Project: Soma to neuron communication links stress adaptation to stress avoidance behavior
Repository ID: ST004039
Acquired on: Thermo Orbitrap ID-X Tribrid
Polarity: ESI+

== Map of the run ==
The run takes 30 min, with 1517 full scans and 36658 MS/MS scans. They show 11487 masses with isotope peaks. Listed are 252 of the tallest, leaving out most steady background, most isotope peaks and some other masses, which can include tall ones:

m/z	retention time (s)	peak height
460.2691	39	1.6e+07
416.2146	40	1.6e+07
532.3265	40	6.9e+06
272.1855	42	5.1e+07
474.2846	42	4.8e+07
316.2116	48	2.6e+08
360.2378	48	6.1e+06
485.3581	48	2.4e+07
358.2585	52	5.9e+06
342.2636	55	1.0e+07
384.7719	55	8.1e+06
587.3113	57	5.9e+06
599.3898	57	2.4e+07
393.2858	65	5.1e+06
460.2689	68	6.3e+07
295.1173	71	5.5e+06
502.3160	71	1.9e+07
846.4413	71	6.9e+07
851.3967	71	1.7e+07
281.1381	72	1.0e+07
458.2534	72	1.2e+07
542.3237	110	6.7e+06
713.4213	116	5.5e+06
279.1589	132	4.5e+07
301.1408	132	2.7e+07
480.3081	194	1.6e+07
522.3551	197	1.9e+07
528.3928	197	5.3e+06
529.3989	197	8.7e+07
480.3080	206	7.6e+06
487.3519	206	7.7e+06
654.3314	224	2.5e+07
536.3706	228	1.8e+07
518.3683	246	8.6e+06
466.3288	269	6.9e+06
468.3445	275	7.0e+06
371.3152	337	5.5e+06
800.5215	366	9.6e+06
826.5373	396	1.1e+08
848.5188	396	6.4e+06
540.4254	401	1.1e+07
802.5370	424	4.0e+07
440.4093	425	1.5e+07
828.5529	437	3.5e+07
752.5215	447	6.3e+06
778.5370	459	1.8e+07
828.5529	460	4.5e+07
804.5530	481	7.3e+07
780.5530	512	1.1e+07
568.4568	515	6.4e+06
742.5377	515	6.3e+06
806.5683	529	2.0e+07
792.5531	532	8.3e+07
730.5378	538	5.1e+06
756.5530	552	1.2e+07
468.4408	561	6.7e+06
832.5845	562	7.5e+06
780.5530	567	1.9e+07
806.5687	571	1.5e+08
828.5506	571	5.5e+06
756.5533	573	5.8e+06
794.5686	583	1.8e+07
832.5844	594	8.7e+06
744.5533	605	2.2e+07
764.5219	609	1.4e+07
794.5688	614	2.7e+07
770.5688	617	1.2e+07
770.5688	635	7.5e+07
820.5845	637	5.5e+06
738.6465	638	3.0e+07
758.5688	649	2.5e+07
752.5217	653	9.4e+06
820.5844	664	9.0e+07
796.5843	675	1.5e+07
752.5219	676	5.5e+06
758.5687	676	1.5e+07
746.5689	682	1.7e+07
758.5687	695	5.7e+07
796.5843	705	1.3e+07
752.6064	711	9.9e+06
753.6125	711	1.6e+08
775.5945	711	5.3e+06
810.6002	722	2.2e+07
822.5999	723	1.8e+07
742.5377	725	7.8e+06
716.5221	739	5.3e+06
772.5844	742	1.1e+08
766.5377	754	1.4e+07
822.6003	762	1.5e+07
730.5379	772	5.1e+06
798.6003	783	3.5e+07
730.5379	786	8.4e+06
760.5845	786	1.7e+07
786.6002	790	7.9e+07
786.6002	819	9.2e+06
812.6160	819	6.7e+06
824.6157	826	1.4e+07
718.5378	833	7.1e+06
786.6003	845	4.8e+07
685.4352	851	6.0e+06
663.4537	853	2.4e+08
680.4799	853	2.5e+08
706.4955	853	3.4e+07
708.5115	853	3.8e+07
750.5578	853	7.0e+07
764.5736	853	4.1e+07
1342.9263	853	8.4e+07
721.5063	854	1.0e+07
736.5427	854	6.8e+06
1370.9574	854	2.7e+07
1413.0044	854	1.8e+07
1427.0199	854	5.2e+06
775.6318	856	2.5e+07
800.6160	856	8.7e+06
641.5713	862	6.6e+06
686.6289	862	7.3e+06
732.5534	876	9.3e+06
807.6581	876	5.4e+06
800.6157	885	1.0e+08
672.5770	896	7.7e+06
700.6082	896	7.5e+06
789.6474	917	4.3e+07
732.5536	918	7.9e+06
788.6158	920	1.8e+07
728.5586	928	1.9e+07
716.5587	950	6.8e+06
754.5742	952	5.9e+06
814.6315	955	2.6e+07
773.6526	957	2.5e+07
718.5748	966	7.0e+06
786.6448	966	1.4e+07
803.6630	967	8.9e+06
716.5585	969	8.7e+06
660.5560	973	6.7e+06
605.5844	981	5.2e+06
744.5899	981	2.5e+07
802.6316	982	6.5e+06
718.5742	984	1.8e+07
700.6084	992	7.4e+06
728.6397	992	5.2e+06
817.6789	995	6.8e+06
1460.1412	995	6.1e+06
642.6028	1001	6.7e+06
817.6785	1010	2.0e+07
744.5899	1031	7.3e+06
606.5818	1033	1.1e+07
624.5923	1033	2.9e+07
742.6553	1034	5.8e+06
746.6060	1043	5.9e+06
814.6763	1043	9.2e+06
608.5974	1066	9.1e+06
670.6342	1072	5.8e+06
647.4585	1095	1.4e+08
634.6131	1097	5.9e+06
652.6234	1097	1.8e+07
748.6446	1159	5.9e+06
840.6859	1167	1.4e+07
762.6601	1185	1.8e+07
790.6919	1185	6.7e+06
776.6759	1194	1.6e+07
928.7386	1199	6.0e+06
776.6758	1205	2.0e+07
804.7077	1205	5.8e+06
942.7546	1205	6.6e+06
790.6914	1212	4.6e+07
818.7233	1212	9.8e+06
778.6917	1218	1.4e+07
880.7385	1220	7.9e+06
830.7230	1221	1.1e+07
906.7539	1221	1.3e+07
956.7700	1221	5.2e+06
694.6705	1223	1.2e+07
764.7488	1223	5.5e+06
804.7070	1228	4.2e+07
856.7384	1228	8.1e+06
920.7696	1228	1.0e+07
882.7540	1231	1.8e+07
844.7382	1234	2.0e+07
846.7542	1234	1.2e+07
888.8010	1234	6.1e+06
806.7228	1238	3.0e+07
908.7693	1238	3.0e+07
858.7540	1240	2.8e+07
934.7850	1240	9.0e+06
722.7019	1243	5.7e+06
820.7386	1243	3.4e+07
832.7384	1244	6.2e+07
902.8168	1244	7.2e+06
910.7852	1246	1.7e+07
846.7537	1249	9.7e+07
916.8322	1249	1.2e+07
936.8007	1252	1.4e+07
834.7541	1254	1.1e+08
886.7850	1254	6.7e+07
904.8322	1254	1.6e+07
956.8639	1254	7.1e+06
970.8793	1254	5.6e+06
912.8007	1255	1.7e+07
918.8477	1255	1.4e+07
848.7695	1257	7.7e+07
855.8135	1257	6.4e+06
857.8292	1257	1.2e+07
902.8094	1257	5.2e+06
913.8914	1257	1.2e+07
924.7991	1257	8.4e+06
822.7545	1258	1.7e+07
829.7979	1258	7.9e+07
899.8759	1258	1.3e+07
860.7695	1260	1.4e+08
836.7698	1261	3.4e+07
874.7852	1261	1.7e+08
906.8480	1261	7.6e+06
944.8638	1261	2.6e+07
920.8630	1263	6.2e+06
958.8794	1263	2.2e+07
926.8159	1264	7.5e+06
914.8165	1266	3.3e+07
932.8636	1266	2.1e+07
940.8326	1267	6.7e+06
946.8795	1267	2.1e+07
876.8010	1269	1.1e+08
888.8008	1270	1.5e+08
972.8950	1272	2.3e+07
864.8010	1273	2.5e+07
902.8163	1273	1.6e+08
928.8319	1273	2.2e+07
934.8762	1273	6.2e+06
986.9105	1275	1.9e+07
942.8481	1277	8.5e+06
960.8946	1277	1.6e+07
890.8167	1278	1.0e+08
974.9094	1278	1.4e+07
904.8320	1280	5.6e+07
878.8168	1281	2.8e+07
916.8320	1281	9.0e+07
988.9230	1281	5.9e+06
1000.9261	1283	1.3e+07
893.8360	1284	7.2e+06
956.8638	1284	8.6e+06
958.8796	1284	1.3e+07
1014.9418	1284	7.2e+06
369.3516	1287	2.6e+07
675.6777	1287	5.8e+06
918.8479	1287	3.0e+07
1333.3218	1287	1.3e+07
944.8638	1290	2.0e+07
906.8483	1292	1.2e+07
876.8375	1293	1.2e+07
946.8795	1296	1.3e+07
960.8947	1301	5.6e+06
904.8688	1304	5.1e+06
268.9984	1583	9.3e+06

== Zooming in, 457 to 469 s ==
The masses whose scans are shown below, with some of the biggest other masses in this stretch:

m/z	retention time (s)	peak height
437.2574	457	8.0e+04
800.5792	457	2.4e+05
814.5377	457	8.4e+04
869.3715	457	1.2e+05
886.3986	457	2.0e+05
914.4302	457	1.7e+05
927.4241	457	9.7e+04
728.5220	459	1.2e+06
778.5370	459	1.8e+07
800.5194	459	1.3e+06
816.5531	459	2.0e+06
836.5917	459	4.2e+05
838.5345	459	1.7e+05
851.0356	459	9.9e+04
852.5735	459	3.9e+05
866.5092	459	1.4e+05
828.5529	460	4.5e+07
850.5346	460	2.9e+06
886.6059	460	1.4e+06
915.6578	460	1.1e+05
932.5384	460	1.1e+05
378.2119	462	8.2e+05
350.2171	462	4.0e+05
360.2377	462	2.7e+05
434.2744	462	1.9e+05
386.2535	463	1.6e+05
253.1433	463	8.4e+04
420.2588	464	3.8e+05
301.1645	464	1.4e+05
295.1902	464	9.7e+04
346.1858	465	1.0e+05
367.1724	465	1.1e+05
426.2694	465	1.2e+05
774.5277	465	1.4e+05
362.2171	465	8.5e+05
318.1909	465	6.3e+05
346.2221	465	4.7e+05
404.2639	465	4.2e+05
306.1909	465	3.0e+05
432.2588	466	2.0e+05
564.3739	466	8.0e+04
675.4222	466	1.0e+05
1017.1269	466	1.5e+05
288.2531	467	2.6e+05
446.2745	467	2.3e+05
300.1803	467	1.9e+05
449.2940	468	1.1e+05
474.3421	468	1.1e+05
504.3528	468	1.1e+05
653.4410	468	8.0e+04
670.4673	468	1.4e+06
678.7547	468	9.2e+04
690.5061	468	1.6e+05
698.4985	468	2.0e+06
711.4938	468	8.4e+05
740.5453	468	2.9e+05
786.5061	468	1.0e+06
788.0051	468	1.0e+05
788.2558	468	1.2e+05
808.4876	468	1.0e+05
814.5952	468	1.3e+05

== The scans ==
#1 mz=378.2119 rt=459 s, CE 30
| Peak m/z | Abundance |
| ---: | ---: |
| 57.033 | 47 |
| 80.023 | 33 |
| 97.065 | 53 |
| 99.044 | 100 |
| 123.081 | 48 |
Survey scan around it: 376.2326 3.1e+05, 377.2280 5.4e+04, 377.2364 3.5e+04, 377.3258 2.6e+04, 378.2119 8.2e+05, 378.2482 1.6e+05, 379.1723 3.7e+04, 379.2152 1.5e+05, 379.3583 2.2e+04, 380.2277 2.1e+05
Tentative composition C17H32NO8+. A better scan would help confirm this.
Peaks: 123.081 = C8H11O+; 99.044 = C5H7O2+; 97.065 = C6H9O+; 57.033 = C3H5O+

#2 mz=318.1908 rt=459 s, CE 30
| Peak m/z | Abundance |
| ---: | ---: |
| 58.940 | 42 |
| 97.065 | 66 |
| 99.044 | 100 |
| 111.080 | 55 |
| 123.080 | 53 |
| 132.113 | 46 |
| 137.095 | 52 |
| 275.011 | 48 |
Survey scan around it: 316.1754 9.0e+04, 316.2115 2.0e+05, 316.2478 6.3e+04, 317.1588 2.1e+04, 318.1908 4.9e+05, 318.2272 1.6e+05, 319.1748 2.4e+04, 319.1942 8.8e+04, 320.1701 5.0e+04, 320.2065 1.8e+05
The ion is C15H28NO6+. A better scan would help confirm this.
Peaks: 137.095 = C9H13O+; 123.080 = C8H11O+; 111.080 = C7H11O+; 99.044 = C5H7O2+; 97.065 = C6H9O+

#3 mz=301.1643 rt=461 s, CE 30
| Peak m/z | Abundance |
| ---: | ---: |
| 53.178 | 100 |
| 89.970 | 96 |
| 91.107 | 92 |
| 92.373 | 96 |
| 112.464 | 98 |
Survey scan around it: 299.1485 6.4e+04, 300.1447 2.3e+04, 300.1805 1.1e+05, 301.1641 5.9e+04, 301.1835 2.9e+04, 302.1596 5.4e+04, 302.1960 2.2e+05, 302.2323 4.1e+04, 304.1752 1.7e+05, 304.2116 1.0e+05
Tentative composition C15H25O6+. This ion alone may not settle the call. Some main peaks are unassigned, so the spectrum may be mixed.

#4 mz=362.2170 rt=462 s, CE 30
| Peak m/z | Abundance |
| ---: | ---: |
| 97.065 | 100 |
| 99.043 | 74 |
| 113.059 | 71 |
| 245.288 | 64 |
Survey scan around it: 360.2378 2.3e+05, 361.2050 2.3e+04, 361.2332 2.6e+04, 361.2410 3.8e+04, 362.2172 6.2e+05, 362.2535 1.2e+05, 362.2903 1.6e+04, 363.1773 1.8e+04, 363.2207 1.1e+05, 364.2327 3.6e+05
Tentative composition C17H32NO7+.
Ranked candidates for C17H28O7 [M+NH4]+: [6-oxo-6-(2-prop-2-enoyloxyethoxy)hexyl] 6-hydroxyhexanoate, C=CC(=O)OCCOC(=O)CCCCCOC(=O)CCCCCO (0.18); none of these (0.82)
Peaks: 113.059 = C6H9O2+; 99.043 = C5H7O2+; 97.065 = C6H9O+

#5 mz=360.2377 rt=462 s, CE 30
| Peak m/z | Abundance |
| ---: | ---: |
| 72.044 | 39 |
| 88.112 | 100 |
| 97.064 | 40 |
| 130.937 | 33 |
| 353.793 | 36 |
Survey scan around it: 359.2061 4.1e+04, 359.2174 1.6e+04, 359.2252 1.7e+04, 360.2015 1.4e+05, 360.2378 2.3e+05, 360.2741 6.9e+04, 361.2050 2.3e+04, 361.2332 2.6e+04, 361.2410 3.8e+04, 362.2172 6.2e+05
Tentative composition C18H34NO6+.
Ranked candidates for C18H33NO6 [M+H]+: OCC1NC(C(O)CCCCC2CCCC3(CCCO3)O2)C(O)C1O (0.18); OCC1NC(C(O)CCCC2CCCC3(CCCCO3)O2)C(O)C1O (0.06); none of these (0.76)
Peaks: 97.064 = C6H9O+; 88.112 = C5H14N+; 72.044 = C3H6NO+

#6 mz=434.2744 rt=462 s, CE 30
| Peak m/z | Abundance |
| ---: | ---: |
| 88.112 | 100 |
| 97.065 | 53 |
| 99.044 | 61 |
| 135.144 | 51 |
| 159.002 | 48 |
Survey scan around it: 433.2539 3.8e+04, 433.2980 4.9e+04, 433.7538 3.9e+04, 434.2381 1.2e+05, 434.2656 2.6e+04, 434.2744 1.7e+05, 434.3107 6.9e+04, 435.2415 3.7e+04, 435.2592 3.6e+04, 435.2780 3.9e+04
Tentative composition C21H40NO8+. A better scan would help confirm this. The spectrum may be mixed.
Peaks: 99.044 = C5H7O2+; 97.065 = C6H9O+; 88.112 = C5H14N+

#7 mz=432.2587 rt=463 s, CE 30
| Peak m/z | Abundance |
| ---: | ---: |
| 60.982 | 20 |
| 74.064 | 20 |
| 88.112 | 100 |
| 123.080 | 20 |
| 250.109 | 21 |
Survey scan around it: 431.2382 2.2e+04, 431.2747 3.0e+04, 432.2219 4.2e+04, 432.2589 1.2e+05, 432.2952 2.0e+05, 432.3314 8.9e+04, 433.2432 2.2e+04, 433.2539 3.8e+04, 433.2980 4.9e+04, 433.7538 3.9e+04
Small ions: 123.080 C8H11O+, 88.112 C5H14N+. No formula scored well. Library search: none. The spectrum may be mixed.

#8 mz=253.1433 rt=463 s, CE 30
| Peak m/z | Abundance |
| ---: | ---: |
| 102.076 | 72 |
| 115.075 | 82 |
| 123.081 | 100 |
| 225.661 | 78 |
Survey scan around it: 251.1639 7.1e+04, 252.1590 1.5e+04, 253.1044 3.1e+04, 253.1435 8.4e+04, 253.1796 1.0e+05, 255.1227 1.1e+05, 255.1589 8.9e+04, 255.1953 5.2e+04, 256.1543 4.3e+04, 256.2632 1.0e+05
Tentative composition C14H21O4+. The spectrum may be mixed.
Peaks: 123.081 = C8H11O+; 115.075 = C6H11O2+

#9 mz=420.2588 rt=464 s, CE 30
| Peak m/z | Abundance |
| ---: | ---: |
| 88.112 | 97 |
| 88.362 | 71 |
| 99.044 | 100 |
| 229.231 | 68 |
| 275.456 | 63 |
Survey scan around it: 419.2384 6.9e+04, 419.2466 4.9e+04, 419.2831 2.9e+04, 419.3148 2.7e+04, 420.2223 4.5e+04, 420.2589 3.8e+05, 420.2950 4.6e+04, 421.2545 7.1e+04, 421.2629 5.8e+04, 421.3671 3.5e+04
Tentative composition C20H38NO8+. A better scan would help confirm this. Some main peaks are unassigned, so the spectrum may be mixed.

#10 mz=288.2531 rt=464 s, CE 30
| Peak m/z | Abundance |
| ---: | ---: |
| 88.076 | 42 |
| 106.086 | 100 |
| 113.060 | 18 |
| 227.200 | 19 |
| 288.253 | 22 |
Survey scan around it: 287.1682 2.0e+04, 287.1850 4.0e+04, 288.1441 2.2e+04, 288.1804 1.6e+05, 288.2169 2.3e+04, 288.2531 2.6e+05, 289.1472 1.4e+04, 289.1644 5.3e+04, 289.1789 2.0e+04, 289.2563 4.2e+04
Lauryl diethanolamide, CCCCCCCCCCCC(=O)N(CCO)CCO or a close isomer (C16H33NO3, [M+H]+).
Ranked candidates for C16H33NO3 [M+H]+: Lauryl diethanolamide, CCCCCCCCCCCC(=O)N(CCO)CCO (0.16); none of these (0.84)
Peaks: 288.253 = C16H34NO3+ (precursor); 227.200 = C14H27O2+ (C2H7NO lost); 113.060 = C6H9O2+; 106.086 = C4H12NO2+; 88.076 = C4H10NO+

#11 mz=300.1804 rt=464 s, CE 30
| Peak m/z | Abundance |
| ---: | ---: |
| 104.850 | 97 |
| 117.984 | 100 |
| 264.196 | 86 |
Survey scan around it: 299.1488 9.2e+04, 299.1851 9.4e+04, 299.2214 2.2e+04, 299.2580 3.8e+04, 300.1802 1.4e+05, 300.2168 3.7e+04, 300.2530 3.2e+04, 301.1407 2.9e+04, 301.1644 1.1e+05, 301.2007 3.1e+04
Tentative composition C15H26NO5+. A better scan would help confirm this. Some main peaks are unassigned, so the spectrum may be mixed.

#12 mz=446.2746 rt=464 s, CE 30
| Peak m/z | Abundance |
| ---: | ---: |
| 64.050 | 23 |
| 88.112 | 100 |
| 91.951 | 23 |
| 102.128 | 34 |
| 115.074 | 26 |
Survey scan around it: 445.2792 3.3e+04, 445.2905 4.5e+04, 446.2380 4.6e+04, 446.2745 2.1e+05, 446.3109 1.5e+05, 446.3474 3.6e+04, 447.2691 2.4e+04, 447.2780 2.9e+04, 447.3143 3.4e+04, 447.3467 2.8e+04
Small ions: 102.128 C6H16N+, 88.112 C5H14N+. No formula scored well. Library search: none. The spectrum may be mixed.

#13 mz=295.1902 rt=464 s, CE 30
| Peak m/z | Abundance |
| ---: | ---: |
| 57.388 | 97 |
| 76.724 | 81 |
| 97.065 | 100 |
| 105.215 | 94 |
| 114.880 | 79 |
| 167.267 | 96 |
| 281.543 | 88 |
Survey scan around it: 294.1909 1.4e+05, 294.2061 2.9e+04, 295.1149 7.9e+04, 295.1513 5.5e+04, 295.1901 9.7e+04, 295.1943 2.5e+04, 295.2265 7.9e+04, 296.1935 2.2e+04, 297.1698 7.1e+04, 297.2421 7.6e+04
Tentative composition C17H27O4+. A better scan would help confirm this. Some main peaks are unassigned, so the spectrum may be mixed. The spectrum may be mixed.

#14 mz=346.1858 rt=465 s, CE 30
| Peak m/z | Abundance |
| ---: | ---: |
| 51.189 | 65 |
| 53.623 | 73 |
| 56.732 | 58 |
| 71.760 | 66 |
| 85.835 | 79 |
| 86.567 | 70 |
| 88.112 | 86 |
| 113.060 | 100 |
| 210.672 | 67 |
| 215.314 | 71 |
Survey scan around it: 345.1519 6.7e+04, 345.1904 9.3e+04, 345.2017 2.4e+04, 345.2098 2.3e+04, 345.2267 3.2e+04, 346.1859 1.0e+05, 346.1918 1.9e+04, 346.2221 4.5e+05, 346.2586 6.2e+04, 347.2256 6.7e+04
Tentative composition C16H28NO7+. Some main peaks are unassigned, so the spectrum may be mixed. The spectrum may be mixed.

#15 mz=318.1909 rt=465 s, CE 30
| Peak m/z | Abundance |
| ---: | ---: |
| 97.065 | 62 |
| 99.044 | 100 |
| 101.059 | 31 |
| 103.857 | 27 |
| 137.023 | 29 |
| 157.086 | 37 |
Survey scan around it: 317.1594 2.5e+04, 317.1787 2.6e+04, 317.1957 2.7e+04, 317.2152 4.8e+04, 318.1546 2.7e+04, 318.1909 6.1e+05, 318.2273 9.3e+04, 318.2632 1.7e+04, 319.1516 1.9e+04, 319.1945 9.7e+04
Tentative composition C15H28NO6+.
Peaks: 157.086 = C8H13O3+; 137.023 = C7H5O3+; 101.059 = C5H9O2+; 99.044 = C5H7O2+; 97.065 = C6H9O+

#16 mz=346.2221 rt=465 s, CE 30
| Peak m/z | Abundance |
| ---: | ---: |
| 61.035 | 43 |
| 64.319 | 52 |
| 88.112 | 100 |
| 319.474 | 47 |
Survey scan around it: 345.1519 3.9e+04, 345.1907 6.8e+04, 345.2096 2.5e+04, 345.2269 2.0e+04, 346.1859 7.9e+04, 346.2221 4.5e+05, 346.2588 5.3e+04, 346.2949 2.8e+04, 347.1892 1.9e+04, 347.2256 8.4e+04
Tentative composition C17H32NO6+. A better scan would help confirm this. Some main peaks are unassigned, so the spectrum may be mixed.

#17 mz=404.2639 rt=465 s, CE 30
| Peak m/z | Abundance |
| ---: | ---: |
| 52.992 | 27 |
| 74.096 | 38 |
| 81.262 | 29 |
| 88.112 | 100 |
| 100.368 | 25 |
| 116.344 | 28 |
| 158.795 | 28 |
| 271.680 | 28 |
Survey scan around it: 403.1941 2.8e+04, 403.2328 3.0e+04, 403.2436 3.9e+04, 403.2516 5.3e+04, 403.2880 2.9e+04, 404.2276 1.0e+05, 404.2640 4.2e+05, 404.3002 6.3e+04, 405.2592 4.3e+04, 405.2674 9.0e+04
Tentative composition C20H38NO7+. A better scan would help confirm this. Some main peaks are unassigned, so the spectrum may be mixed.

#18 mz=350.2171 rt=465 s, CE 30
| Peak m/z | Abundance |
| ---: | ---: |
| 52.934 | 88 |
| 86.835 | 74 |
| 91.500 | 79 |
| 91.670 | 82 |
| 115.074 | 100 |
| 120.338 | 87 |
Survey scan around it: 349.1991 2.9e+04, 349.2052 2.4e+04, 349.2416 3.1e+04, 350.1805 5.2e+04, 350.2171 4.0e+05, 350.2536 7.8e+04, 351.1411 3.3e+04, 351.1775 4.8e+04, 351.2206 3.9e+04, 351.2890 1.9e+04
Tentative composition C16H32NO7+. This ion alone may not settle the call. Some main peaks are unassigned, so the spectrum may be mixed.

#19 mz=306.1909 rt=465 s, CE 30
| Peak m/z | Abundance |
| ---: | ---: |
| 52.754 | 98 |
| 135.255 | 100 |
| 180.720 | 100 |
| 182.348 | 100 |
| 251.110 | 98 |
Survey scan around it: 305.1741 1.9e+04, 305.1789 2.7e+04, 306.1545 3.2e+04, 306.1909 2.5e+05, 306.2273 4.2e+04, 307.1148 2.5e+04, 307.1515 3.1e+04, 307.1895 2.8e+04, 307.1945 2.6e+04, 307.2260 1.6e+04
Tentative composition C14H28NO6+. A better scan would help confirm this. Some main peaks are unassigned, so the spectrum may be mixed.

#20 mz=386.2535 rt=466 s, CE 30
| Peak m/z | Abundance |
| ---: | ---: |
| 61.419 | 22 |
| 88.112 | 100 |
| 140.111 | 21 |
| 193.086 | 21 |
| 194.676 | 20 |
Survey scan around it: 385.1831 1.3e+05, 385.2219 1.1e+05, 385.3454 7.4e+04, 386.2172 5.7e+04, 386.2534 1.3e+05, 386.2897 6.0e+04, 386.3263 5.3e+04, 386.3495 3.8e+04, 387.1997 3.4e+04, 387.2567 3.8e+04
Tentative composition C20H36NO6+. The spectrum may be mixed.
Peaks: 193.086 = C11H13O3+; 88.112 = C5H14N+

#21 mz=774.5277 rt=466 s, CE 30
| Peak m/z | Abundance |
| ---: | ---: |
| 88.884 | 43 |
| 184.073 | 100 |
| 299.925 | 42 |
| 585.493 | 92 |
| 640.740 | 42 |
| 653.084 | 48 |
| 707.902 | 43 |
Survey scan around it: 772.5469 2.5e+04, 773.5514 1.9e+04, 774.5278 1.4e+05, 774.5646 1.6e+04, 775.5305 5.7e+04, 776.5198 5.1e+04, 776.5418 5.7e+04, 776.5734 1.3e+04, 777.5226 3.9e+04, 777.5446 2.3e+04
Tentative composition C41H77NO10P+. Some main peaks are unassigned, so the spectrum may be mixed.

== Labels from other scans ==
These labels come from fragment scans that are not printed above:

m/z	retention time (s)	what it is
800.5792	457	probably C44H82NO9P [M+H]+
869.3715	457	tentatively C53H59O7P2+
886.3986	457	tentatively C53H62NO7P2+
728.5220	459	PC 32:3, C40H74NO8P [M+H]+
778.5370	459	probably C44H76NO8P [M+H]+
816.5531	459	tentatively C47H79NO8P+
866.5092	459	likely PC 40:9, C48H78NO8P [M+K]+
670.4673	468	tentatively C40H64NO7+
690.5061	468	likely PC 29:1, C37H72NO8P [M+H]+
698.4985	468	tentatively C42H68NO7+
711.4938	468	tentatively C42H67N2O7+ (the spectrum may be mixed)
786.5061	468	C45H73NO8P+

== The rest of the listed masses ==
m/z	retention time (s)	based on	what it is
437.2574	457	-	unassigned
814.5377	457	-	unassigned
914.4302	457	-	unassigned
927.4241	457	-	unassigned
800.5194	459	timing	probably [M+Na]+ of the molecule that gives 778.5370 (C44H76NO8P)
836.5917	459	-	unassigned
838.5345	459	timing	probably [M+K]+ of the molecule that gives 800.5792 (C44H82NO9P)
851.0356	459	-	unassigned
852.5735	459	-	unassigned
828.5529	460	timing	probably [M+H]+ of the molecule that gives 866.5092 (likely PC 40:9)
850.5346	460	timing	probably [M+Na]+ of the molecule that gives 866.5092 (likely PC 40:9)
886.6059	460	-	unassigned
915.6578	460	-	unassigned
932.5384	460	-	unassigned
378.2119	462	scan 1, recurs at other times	tentatively C17H32NO8+ (perhaps background, or a peak's tail)
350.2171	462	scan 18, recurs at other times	tentatively C16H32NO7+ (the spectrum may be mixed) (perhaps background, or a peak's tail)
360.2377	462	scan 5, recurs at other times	tentatively C18H34NO6+ (perhaps background, or a peak's tail)
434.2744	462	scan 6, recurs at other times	tentatively C21H40NO8+ (the spectrum may be mixed) (perhaps background, or a peak's tail)
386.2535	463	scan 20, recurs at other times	tentatively C20H36NO6+ (the spectrum may be mixed) (perhaps background, or a peak's tail)
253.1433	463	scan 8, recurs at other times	tentatively C14H21O4+ (the spectrum may be mixed) (perhaps background, or a peak's tail)
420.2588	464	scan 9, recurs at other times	tentatively C20H38NO8+ (the spectrum may be mixed) (perhaps background, or a peak's tail)
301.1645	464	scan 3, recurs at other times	tentatively C15H25O6+ (the spectrum may be mixed) (perhaps background, or a peak's tail)
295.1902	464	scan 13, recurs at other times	tentatively C17H27O4+ (the spectrum may be mixed) (perhaps background, or a peak's tail)
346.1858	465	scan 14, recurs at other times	tentatively C16H28NO7+ (the spectrum may be mixed) (perhaps background, or a peak's tail)
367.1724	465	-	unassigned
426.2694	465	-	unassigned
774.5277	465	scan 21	tentatively C41H77NO10P+ (the spectrum may be mixed)
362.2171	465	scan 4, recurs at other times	tentatively C17H32NO7+ (perhaps background, or a peak's tail)
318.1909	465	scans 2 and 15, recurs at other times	probably C15H28NO6+ (perhaps background, or a peak's tail)
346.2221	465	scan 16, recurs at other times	tentatively C17H32NO6+ (the spectrum may be mixed) (perhaps background, or a peak's tail)
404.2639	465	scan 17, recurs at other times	tentatively C20H38NO7+ (the spectrum may be mixed) (perhaps background, or a peak's tail)
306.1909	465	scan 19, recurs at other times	tentatively C14H28NO6+ (the spectrum may be mixed) (perhaps background, or a peak's tail)
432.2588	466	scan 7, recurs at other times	unassigned (perhaps background, or a peak's tail)
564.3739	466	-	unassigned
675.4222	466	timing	probably [M+Na]+ of the molecule that gives 670.4673 (tentatively C40H60O7)
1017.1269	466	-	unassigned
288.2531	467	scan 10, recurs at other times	Lauryl diethanolamide or an isomer, C16H33NO3 [M+H]+, usually a lab contaminant (perhaps background, or a peak's tail)
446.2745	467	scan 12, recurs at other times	unassigned (perhaps background, or a peak's tail)
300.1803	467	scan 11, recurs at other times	tentatively C15H26NO5+ (the spectrum may be mixed) (perhaps background, or a peak's tail)
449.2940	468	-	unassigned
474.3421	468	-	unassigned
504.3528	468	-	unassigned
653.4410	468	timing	probably [M+H]+ of the molecule that gives 670.4673 (tentatively C40H60O7)
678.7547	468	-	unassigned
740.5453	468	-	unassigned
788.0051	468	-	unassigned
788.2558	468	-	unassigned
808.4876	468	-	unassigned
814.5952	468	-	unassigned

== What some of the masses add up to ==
- At 457 s, 2 masses probably come from one molecule, C44H82NO9P: 800.5792 [M+H]+ and 838.5345 [M+K]+.
- At 459 s, 3 masses probably come from one molecule, likely PC 40:9 (C48H78NO8P): 866.5092 [M+K]+, 828.5529 [M+H]+ and 850.5346 [M+Na]+.
- At 459 s, 2 masses probably come from one molecule, C44H76NO8P: 778.5370 [M+H]+ and 800.5194 [M+Na]+.
- At 468 s, 3 masses probably come from one molecule, C40H60O7: 670.4673 [M+NH4]+, 653.4410 [M+H]+ and 675.4222 [M+Na]+.